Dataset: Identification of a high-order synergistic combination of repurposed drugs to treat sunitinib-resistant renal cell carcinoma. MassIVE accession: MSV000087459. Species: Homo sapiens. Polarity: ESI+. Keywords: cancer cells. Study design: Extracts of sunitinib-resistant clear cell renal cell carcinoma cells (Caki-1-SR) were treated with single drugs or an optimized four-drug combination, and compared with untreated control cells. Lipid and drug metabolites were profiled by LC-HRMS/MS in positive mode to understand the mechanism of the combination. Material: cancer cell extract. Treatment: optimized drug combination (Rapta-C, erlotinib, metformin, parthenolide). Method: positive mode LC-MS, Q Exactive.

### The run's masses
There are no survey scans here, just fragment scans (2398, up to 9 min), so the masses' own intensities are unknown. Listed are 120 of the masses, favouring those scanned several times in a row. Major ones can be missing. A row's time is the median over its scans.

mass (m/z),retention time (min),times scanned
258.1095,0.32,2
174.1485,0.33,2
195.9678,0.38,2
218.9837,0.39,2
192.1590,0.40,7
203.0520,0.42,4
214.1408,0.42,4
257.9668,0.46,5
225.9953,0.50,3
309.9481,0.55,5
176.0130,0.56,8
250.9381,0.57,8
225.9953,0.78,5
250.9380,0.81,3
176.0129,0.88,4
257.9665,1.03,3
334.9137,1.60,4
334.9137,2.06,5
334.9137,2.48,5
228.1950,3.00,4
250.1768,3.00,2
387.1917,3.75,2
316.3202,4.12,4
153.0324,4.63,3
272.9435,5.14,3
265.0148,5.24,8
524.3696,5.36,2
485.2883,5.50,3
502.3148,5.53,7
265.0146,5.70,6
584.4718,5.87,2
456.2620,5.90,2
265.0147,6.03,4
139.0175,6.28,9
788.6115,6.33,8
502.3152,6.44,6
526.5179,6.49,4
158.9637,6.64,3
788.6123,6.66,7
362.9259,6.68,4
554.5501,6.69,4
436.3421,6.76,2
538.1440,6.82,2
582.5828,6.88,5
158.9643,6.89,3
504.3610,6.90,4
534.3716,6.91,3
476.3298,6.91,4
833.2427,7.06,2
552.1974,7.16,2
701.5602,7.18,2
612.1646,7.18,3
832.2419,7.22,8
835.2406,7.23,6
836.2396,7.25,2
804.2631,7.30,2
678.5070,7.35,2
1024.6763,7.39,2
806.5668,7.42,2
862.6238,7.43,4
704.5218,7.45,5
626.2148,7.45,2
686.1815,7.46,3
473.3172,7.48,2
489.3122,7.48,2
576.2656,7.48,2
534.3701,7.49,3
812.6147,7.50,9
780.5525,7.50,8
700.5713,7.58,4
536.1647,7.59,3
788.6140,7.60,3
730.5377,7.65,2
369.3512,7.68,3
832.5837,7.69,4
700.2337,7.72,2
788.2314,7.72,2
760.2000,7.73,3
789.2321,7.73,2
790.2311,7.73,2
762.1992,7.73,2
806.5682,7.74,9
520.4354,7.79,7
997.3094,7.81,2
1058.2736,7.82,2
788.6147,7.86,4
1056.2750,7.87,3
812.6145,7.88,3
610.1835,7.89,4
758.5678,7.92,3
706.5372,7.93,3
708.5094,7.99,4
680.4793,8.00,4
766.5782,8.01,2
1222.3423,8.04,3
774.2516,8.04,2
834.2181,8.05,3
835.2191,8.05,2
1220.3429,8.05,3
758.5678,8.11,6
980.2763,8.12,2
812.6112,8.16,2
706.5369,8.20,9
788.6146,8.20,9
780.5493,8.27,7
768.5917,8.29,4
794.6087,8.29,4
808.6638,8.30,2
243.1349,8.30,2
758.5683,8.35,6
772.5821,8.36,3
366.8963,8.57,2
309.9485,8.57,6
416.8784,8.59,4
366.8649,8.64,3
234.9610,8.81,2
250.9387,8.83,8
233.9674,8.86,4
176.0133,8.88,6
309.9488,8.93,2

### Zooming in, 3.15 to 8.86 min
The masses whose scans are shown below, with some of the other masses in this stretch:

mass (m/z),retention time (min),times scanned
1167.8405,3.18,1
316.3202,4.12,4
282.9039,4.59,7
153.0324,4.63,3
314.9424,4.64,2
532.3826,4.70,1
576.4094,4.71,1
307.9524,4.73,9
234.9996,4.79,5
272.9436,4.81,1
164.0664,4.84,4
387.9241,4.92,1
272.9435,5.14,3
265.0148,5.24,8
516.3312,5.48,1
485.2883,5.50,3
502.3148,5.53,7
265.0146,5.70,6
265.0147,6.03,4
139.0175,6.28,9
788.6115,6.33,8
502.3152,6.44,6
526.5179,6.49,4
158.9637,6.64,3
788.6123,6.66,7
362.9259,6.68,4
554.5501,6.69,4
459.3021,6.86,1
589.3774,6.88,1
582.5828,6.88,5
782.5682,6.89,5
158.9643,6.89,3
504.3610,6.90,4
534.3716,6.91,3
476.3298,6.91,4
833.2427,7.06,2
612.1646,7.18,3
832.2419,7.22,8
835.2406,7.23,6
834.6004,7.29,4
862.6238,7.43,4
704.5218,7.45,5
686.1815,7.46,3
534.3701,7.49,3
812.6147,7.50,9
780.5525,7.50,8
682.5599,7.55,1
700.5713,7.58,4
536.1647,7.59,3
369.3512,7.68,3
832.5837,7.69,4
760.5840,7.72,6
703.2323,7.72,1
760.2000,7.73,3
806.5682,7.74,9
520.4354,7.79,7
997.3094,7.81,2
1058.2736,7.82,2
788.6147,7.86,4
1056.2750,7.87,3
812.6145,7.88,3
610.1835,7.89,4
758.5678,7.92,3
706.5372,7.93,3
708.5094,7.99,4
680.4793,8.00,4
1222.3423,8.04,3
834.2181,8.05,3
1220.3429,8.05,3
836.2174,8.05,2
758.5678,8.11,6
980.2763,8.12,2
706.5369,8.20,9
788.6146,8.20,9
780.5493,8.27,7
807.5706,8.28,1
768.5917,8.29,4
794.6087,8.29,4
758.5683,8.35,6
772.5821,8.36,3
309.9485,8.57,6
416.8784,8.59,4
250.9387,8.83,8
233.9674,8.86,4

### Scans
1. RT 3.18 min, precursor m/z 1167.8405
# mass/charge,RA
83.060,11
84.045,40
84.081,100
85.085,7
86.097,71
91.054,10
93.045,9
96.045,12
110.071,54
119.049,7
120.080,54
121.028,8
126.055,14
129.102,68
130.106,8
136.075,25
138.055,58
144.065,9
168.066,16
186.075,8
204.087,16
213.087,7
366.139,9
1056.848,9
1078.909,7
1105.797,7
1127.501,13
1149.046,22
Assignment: Low-mass fragments fit 120.080 C8H10N+, 91.054 C7H7+, 86.097 C5H12N+, 84.081 C5H10N+, 84.045 C4H6NO+, 83.060 C4H7N2+. Often a marker: 120.080 (phenylalanine immonium), 86.097 (leucine or isoleucine immonium), 84.081 (lysine or pipecolate immonium); isomers are possible.

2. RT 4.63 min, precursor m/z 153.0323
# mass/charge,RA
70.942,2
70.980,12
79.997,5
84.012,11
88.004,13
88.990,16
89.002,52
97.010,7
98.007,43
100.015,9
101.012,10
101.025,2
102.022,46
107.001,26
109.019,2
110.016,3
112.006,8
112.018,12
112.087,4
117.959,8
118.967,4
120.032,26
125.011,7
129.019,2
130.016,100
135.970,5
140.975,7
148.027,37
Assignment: Probably not a sample metabolite as such: magnesium adduct ion, MgC5H9N2S+. Estimated probability 0.57.

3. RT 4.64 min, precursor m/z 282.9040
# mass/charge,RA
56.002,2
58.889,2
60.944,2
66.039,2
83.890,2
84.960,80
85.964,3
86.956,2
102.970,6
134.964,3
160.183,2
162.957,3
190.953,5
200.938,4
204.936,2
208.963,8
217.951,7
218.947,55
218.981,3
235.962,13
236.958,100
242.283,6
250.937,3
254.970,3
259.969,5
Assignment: Likely inorganic or metal-containing ion. Estimated probability 0.80.

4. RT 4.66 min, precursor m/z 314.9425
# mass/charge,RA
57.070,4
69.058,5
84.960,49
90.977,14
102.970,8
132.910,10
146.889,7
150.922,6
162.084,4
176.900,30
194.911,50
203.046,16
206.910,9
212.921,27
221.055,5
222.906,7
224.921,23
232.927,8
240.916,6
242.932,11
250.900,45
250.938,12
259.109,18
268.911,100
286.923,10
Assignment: Likely inorganic or metal-containing ion. Estimated probability 0.80.

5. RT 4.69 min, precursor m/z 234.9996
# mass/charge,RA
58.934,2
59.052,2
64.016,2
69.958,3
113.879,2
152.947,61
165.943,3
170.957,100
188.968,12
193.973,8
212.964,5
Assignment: Likely inorganic or metal-containing ion. Estimated probability 0.80.

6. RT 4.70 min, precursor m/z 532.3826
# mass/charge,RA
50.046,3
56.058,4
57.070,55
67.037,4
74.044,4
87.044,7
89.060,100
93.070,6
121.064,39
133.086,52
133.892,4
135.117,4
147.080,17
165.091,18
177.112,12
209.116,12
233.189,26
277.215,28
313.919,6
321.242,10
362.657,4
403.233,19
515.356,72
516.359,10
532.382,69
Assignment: Likely CC(C)(C)CC(C)(C)c1ccc(OCCOCCOCCOCCOCCOCCOCCO)cc1 (C28H50O8, [M+NH4]+). Estimated probability 0.78.
Ranked candidates for C28H50O8 [M+NH4]+:
- CC(C)(C)CC(C)(C)c1ccc(OCCOCCOCCOCCOCCOCCOCCO)cc1 (78%)
- not listed (22%)
Assigned peaks:
- 532.382 = precursor
- 515.356 = C28H51O8+ loss of NH3
- 403.233 = C20H35O8+ (piece *c1ccc(OCCOCCOCCOCCOCCOCCOCCO)cc1)
- 277.215 = C18H29O2+ (piece *CCOCCOc1ccc(C(C)(C)CC(C)(C)C)cc1)
- 233.189 = C16H25O+ (piece *CCOc1ccc(C(C)(C)CC(C)(C)C)cc1)
- 209.116 = C12H17O3+
- 165.091 = C10H13O2+
- 147.080 = C10H11O+
- 135.117 = C10H15+
- 121.064 = C8H9O+
- 93.070 = C7H9+
- 87.044 = C4H7O2+
- 57.070 = C4H9+ (piece *C(C)(C)C)

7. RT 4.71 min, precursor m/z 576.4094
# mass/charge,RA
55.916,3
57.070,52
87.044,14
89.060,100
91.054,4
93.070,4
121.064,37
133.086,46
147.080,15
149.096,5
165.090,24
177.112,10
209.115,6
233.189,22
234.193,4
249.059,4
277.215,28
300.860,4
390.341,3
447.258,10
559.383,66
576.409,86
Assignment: [M+NH4]+ of C30H54O9; best candidate, uncertain: Anapoe-X-114, CC(C)(C)CC(C)(C)c1ccc(OCCOCCOCCOCCOCCOCCOCCOCCO)cc1. Estimated probability 0.53.
Ranked candidates for C30H54O9 [M+NH4]+:
- Anapoe-X-114, CC(C)(C)CC(C)(C)c1ccc(OCCOCCOCCOCCOCCOCCOCCOCCO)cc1 (53%)
- CCCCCCCCc1ccc(OCCOCCOCCOCCOCCOCCOCCOCCO)cc1 (11%)
- not listed (36%)
Assigned peaks:
- 576.409 = precursor
- 559.383 = C30H55O9+ loss of NH3
- 447.258 = C22H39O9+ loss of C8H19N
- 277.215 = C18H29O2+
- 233.189 = C16H25O+
- 177.112 = C8H17O4+
- 165.090 = C10H13O2+
- 149.096 = C10H13O+
- 147.080 = C10H11O+
- 133.086 = C6H13O3+
- 121.064 = C8H9O+
- 93.070 = C7H9+
- 91.054 = C7H7+
- 89.060 = C4H9O2+
- 87.044 = C4H7O2+
- 57.070 = C4H9+

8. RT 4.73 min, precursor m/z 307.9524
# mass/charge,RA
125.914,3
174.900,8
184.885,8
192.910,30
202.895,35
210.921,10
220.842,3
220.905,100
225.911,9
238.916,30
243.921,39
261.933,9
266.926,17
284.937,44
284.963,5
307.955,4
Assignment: Likely inorganic or metal-containing ion. Estimated probability 0.80.

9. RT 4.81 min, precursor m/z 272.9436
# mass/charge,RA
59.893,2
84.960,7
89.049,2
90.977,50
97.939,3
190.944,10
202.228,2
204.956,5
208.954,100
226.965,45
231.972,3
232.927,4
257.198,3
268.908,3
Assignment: Likely inorganic or metal-containing ion. Estimated probability 0.80.

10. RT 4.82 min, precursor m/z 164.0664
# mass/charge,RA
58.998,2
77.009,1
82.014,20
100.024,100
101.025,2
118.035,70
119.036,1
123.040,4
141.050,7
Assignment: Probably not a sample metabolite as such: magnesium adduct ion, MgC6H10N3O+. Estimated probability 0.56.

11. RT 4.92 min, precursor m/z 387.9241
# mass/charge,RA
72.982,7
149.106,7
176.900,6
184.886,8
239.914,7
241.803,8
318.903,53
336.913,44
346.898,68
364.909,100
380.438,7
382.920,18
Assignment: Likely inorganic or metal-containing ion. Estimated probability 0.80.

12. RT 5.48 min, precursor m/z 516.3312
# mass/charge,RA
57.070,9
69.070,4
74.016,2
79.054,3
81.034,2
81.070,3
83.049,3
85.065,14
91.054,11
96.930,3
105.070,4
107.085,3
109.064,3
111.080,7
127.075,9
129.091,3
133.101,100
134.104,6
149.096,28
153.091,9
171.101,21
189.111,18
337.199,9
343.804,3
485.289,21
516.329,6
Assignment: Neutral losses: CH5N to 485.289. Ranked ion formulas (unconfirmed): C30H46NO6+ 0.59. If C30H46NO6+: peaks explained: 485.289 C29H41O6+, 337.199 C19H29O5+, 189.111 C9H17O4+, 171.101 C9H15O3+, 153.091 C9H13O2+, 149.096 C10H13O+, 133.101 C10H13+, 127.075 C7H11O2+, 111.080 C7H11O+, 91.054 C7H7+, 85.065 C5H9O+, 57.070 C4H9+.

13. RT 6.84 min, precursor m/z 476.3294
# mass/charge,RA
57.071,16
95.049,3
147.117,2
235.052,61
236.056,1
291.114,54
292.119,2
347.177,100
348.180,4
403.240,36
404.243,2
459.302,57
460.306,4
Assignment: [M+NH4]+ of C28H43O3P; best candidate, uncertain: bis(2,4-ditert-butylphenyl) hydrogen phosphite, CC(C)(C)c1ccc(OP(O)Oc2ccc(C(C)(C)C)cc2C(C)(C)C)c(C(C)(C)C)c1. Estimated probability 0.58.
Ranked candidates for C28H43O3P [M+NH4]+:
- bis(2,4-ditert-butylphenyl) hydrogen phosphite, CC(C)(C)c1ccc(OP(O)Oc2ccc(C(C)(C)C)cc2C(C)(C)C)c(C(C)(C)C)c1 (58%)
- not listed (42%)
Assigned peaks:
- 459.302 = C28H44O3P+ loss of NH3
- 403.240 = C24H36O3P+ loss of C4H11N
- 347.177 = C20H28O3P+ loss of C8H19N
- 291.114 = C16H20O3P+ loss of C12H27N
- 235.052 = C12H12O3P+
- 57.071 = C4H9+

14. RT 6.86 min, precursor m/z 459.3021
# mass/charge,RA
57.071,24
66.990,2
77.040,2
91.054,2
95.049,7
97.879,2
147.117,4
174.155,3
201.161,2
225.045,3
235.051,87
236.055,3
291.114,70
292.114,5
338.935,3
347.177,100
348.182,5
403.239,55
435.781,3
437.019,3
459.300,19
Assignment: Comes out with scan 13, and together they fit one molecule, C28H43O3P, as [M+NH4]+ there and [M+H]+ here. So this ion is probably C28H44O3P+.
Ranked candidates for C28H43O3P [M+H]+:
- bis(2,4-ditert-butylphenyl) hydrogen phosphite, CC(C)(C)c1ccc(OP(O)Oc2ccc(C(C)(C)C)cc2C(C)(C)C)c(C(C)(C)C)c1 (49%)
- bis(3,5-ditert-butylphenyl) hydrogen phosphite, CC(C)(C)c1cc(OP(O)Oc2cc(C(C)(C)C)cc(C(C)(C)C)c2)cc(C(C)(C)C)c1 (3%)
- bis(3,4-ditert-butylphenyl) hydrogen phosphite, CC(C)(C)c1ccc(OP(O)Oc2ccc(C(C)(C)C)c(C(C)(C)C)c2)cc1C(C)(C)C (3%)
- not listed (45%)
Assigned peaks:
- 459.300 = precursor
- 403.239 = C24H36O3P+ loss of C4H8
- 347.177 = C20H28O3P+ loss of C8H16
- 291.114 = C16H20O3P+ loss of C12H24
- 235.051 = C12H12O3P+
- 57.071 = C4H9+

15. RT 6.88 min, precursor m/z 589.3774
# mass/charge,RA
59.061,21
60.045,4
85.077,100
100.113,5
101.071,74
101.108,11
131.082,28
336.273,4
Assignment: Low-mass fragments fit 101.108 C5H13N2+, 101.071 C4H9N2O+, 85.077 C4H9N2+, 59.061 C2H7N2+.

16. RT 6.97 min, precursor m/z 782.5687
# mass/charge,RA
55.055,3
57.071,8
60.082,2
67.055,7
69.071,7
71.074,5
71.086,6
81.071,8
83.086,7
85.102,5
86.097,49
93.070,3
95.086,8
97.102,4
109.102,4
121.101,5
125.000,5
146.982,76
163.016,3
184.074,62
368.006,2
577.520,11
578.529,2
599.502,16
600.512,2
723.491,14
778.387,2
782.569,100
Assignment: Ion C42H82NNaO8P+, likely [M+Na]+ of C42H82NO8P; structure open. Estimated probability 0.73. Likely class: Glycerophospholipids.
Assigned peaks:
- 782.569 = precursor
- 723.491 = C39H73NaO8P+ loss of C3H9N
- 146.982 = C2H5NaO4P+
- 121.101 = C9H13+
- 109.102 = C8H13+
- 97.102 = C7H13+
- 95.086 = C7H11+
- 86.097 = C5H12N+
- 85.102 = C6H13+
- 83.086 = C6H11+
- 81.071 = C6H9+
- 71.086 = C5H11+
- 69.071 = C5H9+
- 67.055 = C5H7+
- 57.071 = C4H9+

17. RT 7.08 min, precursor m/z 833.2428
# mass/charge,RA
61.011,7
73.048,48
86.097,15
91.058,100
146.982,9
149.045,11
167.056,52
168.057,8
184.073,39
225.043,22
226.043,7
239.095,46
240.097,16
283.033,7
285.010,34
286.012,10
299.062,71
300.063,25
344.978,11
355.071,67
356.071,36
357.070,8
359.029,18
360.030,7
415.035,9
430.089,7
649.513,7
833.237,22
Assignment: Likely siloxane background ion. Estimated probability 0.95.

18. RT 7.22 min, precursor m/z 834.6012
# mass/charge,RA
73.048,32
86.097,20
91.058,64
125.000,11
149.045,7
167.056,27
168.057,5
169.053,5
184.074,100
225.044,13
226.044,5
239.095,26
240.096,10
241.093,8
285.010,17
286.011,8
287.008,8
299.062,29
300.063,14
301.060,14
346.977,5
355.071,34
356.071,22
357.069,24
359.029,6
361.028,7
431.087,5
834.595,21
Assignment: Ion C48H85NO8P+, likely [M+H]+ of C48H84NO8P; structure open. Estimated probability 0.76.
Assigned peaks:
- 834.595 = precursor
- 355.071 = C19H16O5P+
- 301.060 = C16H14O4P+
- 287.008 = C14H8O5P+
- 239.095 = C15H13NO2+•
- 225.044 = C13H7NO3+•
- 184.074 = C5H15NO4P+
- 149.045 = C5H9O5+
- 125.000 = C2H6O4P+
- 86.097 = C5H12N+

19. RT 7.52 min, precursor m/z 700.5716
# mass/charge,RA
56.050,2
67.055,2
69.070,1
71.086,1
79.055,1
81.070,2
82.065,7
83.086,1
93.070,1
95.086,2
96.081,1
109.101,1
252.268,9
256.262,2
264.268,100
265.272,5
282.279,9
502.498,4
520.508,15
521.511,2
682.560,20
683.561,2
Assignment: [M+H]+ of HexCer 18:1;O2/16:0, C40H77NO8 (rule-based lipid annotation). Double-bond positions are not determined.
Assigned peaks:
- 682.560 = C40H76NO7+ loss of H2O
- 520.508 = C34H66NO2+ loss of C6H12O6
- 502.498 = C34H64NO+ loss of C6H14O7
- 282.279 = C18H36NO+
- 264.268 = C18H34N+
- 252.268 = C17H34N+
- 82.065 = C5H8N+

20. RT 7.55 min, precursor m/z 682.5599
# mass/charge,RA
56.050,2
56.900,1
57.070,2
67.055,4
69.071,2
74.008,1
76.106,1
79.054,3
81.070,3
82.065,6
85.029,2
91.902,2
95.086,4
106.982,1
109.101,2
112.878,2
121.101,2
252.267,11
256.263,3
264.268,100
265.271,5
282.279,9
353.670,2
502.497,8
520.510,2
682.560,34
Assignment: Comes out with scan 19, and together they fit one molecule, C40H77NO8, as [M+H]+ there and [M+H-H2O]+ here. Tentatively the lipid HexCer 34:1;O2 (C40H77NO8, [M+H-H2O]+). This ion alone may not settle the call. Estimated probability 0.53.
Assigned peaks:
- 682.560 = precursor
- 502.497 = C34H64NO+ loss of C6H12O6
- 282.279 = C18H36NO+
- 264.268 = C18H34N+
- 252.267 = C17H34N+
- 82.065 = C5H8N+

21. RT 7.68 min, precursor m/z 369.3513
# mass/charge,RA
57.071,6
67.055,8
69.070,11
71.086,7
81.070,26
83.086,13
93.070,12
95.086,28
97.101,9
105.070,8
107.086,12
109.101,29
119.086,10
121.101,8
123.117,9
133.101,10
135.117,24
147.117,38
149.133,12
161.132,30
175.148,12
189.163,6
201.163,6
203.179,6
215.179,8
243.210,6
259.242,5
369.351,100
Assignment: Composition C27H45+; not identified further. Estimated probability 1.00.
Assigned peaks:
- 369.351 = precursor
- 259.242 = C19H31+ loss of C8H14
- 243.210 = C18H27+ loss of C9H18
- 215.179 = C16H23+ loss of C11H22
- 203.179 = C15H23+ loss of C12H22
- 201.163 = C15H21+ loss of C12H24
- 189.163 = C14H21+ loss of C13H24
- 175.148 = C13H19+ loss of C14H26
- 161.132 = C12H17+
- 149.133 = C11H17+
- 147.117 = C11H15+
- 135.117 = C10H15+
- 133.101 = C10H13+
- 123.117 = C9H15+
- 121.101 = C9H13+
- 119.086 = C9H11+
- 109.101 = C8H13+
- 107.086 = C8H11+
- 105.070 = C8H9+
- 97.101 = C7H13+
- 95.086 = C7H11+
- 93.070 = C7H9+
- 83.086 = C6H11+
- 81.070 = C6H9+
- 71.086 = C5H11+
- 69.070 = C5H9+
- 67.055 = C5H7+
- 57.071 = C4H9+

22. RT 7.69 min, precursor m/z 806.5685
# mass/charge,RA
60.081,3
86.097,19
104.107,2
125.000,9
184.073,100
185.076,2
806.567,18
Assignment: [M+H]+ of PC 38:6, C46H80NO8P (rule-based lipid annotation).
Assigned peaks:
- 806.567 = precursor
- 184.073 = C5H15NO4P+
- 125.000 = C2H6O4P+
- 86.097 = C5H12N+

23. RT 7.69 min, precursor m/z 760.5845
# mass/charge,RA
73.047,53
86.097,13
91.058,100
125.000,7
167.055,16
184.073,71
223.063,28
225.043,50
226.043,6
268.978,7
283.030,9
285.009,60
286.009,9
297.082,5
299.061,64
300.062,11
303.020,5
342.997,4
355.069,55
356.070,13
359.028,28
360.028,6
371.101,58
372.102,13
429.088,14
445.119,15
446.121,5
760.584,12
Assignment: PC 34:1, C42H82NO8P, [M+H]+; phosphatidylcholine by its class-specific fragments.
Assigned peaks:
- 760.584 = precursor
- 184.073 = C5H15NO4P+
- 125.000 = C2H6O4P+
- 86.097 = C5H12N+

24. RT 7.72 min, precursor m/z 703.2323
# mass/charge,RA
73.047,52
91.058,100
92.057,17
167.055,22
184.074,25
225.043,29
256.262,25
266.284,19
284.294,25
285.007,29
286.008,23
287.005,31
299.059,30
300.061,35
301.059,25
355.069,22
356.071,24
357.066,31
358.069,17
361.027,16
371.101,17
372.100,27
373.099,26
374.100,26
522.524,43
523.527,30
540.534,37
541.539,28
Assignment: No confident match or formula.

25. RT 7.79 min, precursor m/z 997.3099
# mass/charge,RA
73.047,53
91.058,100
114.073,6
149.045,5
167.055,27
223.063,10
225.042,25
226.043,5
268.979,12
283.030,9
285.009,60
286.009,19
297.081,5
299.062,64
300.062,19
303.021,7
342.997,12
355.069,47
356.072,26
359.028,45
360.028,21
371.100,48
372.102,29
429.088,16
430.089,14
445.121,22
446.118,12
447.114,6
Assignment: Likely siloxane background ion. Estimated probability 0.95.

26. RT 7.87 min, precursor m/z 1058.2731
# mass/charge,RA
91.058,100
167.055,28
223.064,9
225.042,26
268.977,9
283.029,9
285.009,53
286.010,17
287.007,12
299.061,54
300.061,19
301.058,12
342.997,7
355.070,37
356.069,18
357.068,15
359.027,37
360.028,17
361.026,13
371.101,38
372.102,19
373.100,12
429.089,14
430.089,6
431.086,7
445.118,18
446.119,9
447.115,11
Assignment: Likely siloxane background ion. Estimated probability 0.95.

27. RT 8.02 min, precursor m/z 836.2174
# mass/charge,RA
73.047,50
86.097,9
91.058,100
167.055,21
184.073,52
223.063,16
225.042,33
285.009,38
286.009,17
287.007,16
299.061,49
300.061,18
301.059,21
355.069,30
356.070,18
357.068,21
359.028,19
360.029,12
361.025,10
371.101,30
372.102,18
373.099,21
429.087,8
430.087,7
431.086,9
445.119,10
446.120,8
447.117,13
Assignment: Low-mass fragments fit 86.097 C5H12N+.

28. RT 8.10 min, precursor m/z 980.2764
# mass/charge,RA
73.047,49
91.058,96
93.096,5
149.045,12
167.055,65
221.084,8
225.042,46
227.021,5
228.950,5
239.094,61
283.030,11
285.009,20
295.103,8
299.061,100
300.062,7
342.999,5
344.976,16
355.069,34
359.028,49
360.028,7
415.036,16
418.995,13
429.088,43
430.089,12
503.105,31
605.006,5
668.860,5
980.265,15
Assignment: Likely siloxane background ion. Estimated probability 0.95.

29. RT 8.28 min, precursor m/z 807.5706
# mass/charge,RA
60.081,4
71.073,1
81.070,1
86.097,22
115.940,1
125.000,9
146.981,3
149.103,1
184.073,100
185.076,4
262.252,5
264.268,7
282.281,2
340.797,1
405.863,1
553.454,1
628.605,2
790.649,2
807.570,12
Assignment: Probably PC 38:6, C46H80NO8P, as [M+H]+. The selected precursor is its M+1 isotope peak. Estimated probability 0.89.

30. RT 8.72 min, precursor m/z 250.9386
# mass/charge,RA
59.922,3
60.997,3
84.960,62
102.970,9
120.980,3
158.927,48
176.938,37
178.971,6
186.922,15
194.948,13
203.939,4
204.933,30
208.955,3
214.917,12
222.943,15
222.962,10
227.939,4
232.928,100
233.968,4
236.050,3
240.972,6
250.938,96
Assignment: Likely inorganic or metal-containing ion. Estimated probability 0.80.

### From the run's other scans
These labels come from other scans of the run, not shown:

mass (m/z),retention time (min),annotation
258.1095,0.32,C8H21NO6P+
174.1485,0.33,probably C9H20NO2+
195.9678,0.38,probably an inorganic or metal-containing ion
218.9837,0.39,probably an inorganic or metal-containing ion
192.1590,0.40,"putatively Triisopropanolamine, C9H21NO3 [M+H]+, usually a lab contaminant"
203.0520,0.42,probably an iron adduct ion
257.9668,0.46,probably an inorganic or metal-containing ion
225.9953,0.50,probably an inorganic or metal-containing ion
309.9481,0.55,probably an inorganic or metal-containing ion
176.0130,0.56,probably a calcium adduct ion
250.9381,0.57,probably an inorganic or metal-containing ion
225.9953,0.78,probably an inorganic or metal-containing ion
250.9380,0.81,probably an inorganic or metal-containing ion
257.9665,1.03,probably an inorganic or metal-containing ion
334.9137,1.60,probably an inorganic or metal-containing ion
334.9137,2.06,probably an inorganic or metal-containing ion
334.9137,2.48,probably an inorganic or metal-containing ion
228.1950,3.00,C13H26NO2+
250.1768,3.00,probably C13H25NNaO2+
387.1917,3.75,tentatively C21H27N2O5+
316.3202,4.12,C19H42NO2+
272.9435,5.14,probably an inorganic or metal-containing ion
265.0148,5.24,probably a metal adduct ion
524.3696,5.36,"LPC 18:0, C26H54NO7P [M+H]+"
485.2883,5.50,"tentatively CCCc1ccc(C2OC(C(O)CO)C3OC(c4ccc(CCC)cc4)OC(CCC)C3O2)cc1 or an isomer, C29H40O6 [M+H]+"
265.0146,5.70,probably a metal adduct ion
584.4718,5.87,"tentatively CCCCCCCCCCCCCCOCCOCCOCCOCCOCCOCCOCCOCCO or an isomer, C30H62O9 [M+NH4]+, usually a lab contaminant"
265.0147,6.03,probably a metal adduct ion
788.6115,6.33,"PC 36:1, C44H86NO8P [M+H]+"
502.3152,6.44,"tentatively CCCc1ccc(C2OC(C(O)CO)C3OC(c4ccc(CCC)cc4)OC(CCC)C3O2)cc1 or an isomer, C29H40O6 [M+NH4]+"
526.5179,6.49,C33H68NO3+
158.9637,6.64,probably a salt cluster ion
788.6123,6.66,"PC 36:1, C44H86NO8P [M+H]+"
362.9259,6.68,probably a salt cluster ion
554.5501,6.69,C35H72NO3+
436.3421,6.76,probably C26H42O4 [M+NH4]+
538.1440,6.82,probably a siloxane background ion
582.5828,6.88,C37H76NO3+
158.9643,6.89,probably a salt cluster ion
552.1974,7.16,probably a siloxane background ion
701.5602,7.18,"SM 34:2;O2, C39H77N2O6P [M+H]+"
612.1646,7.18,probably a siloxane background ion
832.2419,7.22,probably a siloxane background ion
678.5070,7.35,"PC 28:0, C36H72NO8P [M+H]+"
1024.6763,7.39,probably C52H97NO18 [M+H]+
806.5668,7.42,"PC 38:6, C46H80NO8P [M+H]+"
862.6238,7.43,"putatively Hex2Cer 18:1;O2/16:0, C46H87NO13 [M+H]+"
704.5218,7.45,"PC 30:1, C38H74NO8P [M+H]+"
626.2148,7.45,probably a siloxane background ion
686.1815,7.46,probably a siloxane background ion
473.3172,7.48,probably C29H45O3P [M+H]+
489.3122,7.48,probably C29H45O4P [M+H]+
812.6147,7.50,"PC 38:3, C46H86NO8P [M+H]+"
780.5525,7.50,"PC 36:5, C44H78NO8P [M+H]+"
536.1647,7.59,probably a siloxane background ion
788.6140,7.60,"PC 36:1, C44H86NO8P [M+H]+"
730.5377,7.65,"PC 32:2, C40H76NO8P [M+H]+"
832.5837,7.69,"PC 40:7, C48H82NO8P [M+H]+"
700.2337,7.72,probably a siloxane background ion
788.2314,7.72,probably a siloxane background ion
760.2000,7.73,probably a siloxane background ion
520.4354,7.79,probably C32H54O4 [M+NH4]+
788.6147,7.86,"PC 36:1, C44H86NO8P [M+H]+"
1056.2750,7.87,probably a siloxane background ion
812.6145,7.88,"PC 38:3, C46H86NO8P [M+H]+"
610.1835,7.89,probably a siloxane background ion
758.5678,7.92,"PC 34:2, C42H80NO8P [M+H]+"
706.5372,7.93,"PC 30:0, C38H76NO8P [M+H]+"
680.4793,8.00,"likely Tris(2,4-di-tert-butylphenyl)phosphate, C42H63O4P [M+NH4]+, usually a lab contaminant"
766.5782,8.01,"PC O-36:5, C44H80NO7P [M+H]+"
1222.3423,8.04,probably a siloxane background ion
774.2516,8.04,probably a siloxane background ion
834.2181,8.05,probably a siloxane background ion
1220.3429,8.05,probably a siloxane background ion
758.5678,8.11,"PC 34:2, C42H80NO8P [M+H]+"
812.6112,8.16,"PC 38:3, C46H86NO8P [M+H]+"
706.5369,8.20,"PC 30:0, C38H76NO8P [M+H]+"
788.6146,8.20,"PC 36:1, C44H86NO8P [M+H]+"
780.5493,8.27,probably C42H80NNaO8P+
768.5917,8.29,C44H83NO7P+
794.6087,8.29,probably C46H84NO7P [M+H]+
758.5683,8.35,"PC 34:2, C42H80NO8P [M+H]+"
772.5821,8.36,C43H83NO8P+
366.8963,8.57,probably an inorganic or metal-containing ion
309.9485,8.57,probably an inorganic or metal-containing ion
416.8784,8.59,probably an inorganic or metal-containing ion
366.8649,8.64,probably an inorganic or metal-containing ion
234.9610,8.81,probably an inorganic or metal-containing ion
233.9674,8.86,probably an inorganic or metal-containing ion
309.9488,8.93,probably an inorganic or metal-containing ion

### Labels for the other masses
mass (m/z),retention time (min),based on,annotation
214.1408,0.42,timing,"probably [M+Na]+ of the molecule that gives 192.1590 (putatively Triisopropanolamine), usually a lab contaminant"
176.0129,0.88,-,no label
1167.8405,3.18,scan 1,no label
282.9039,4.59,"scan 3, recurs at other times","probably an inorganic or metal-containing ion (perhaps background, or a peak's tail)"
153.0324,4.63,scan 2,probably a magnesium adduct ion
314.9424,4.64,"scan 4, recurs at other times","probably an inorganic or metal-containing ion (perhaps background, or a peak's tail)"
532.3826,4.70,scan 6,"likely CC(C)(C)CC(C)(C)c1ccc(OCCOCCOCCOCCOCCOCCOCCO)cc1, C28H50O8 [M+NH4]+, usually a lab contaminant"
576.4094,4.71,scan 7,"tentatively Anapoe-X-114, C30H54O9 [M+NH4]+, usually a lab contaminant"
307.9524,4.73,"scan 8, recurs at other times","probably an inorganic or metal-containing ion (perhaps background, or a peak's tail)"
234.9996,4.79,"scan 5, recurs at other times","probably an inorganic or metal-containing ion (perhaps background, or a peak's tail)"
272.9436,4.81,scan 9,probably an inorganic or metal-containing ion
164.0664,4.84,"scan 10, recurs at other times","probably a magnesium adduct ion (perhaps background, or a peak's tail)"
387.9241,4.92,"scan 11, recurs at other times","probably an inorganic or metal-containing ion (perhaps background, or a peak's tail)"
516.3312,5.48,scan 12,no label
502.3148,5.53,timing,probably [M+NH4]+ of the molecule that gives 485.2883 (C29H40O6)
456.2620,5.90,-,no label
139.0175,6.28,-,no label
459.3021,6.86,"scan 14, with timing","probably [M+H]+ of the molecule that gives 476.3298 (C28H43O3P), usually a lab contaminant"
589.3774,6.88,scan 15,no label
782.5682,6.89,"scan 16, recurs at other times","probably C42H82NO8P [M+Na]+ (perhaps background, or a peak's tail)"
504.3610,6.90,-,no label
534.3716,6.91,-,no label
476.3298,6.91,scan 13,"tentatively bis(2,4-ditert-butylphenyl) hydrogen phosphite, C28H43O3P [M+NH4]+, usually a lab contaminant"
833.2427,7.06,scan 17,probably a siloxane background ion
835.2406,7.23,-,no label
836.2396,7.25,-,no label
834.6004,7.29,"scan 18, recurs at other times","probably C48H84NO8P [M+H]+ (perhaps background, or a peak's tail)"
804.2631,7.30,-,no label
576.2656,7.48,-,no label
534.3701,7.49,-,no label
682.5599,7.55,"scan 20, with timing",probably [M+H-H2O]+ of the molecule that gives 700.5713 (HexCer 18:1;O2/16:0)
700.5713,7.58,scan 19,"HexCer 18:1;O2/16:0, C40H77NO8 [M+H]+"
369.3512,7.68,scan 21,C27H45+
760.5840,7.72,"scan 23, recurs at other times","PC 34:1, C42H82NO8P [M+H]+ (perhaps background, or a peak's tail)"
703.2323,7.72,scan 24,no label
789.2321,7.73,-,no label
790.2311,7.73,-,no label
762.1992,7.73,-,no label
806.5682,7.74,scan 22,"PC 38:6, C46H80NO8P [M+H]+"
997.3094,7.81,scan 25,probably a siloxane background ion
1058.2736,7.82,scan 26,probably a siloxane background ion
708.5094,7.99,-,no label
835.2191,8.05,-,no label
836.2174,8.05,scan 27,no label
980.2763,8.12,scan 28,probably a siloxane background ion
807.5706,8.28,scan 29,perhaps an isotope peak of C46H81NO8P+
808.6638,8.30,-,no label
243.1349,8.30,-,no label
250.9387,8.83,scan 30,probably an inorganic or metal-containing ion
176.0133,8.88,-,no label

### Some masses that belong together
- At 0.40 min, 2 masses probably come from one molecule, putatively Triisopropanolamine (C9H21NO3), usually a lab contaminant: 192.1590 [M+H]+ and 214.1408 [M+Na]+.
- At 5.50 min, 2 masses probably come from one molecule, tentatively CCCc1ccc(C2OC(C(O)CO)C3OC(c4ccc(CCC)cc4)OC(CCC)C3O2)cc1 or an isomer (C29H40O6): 485.2883 [M+H]+ and 502.3148 [M+NH4]+.
- At 6.91 min, 2 masses probably come from one molecule, tentatively bis(2,4-ditert-butylphenyl) hydrogen phosphite (C28H43O3P), usually a lab contaminant: 476.3298 [M+NH4]+ and 459.3021 [M+H]+.
- At 7.58 min, 2 masses probably come from one molecule, HexCer 18:1;O2/16:0 (C40H77NO8): 700.5713 [M+H]+ and 682.5599 [M+H-H2O]+.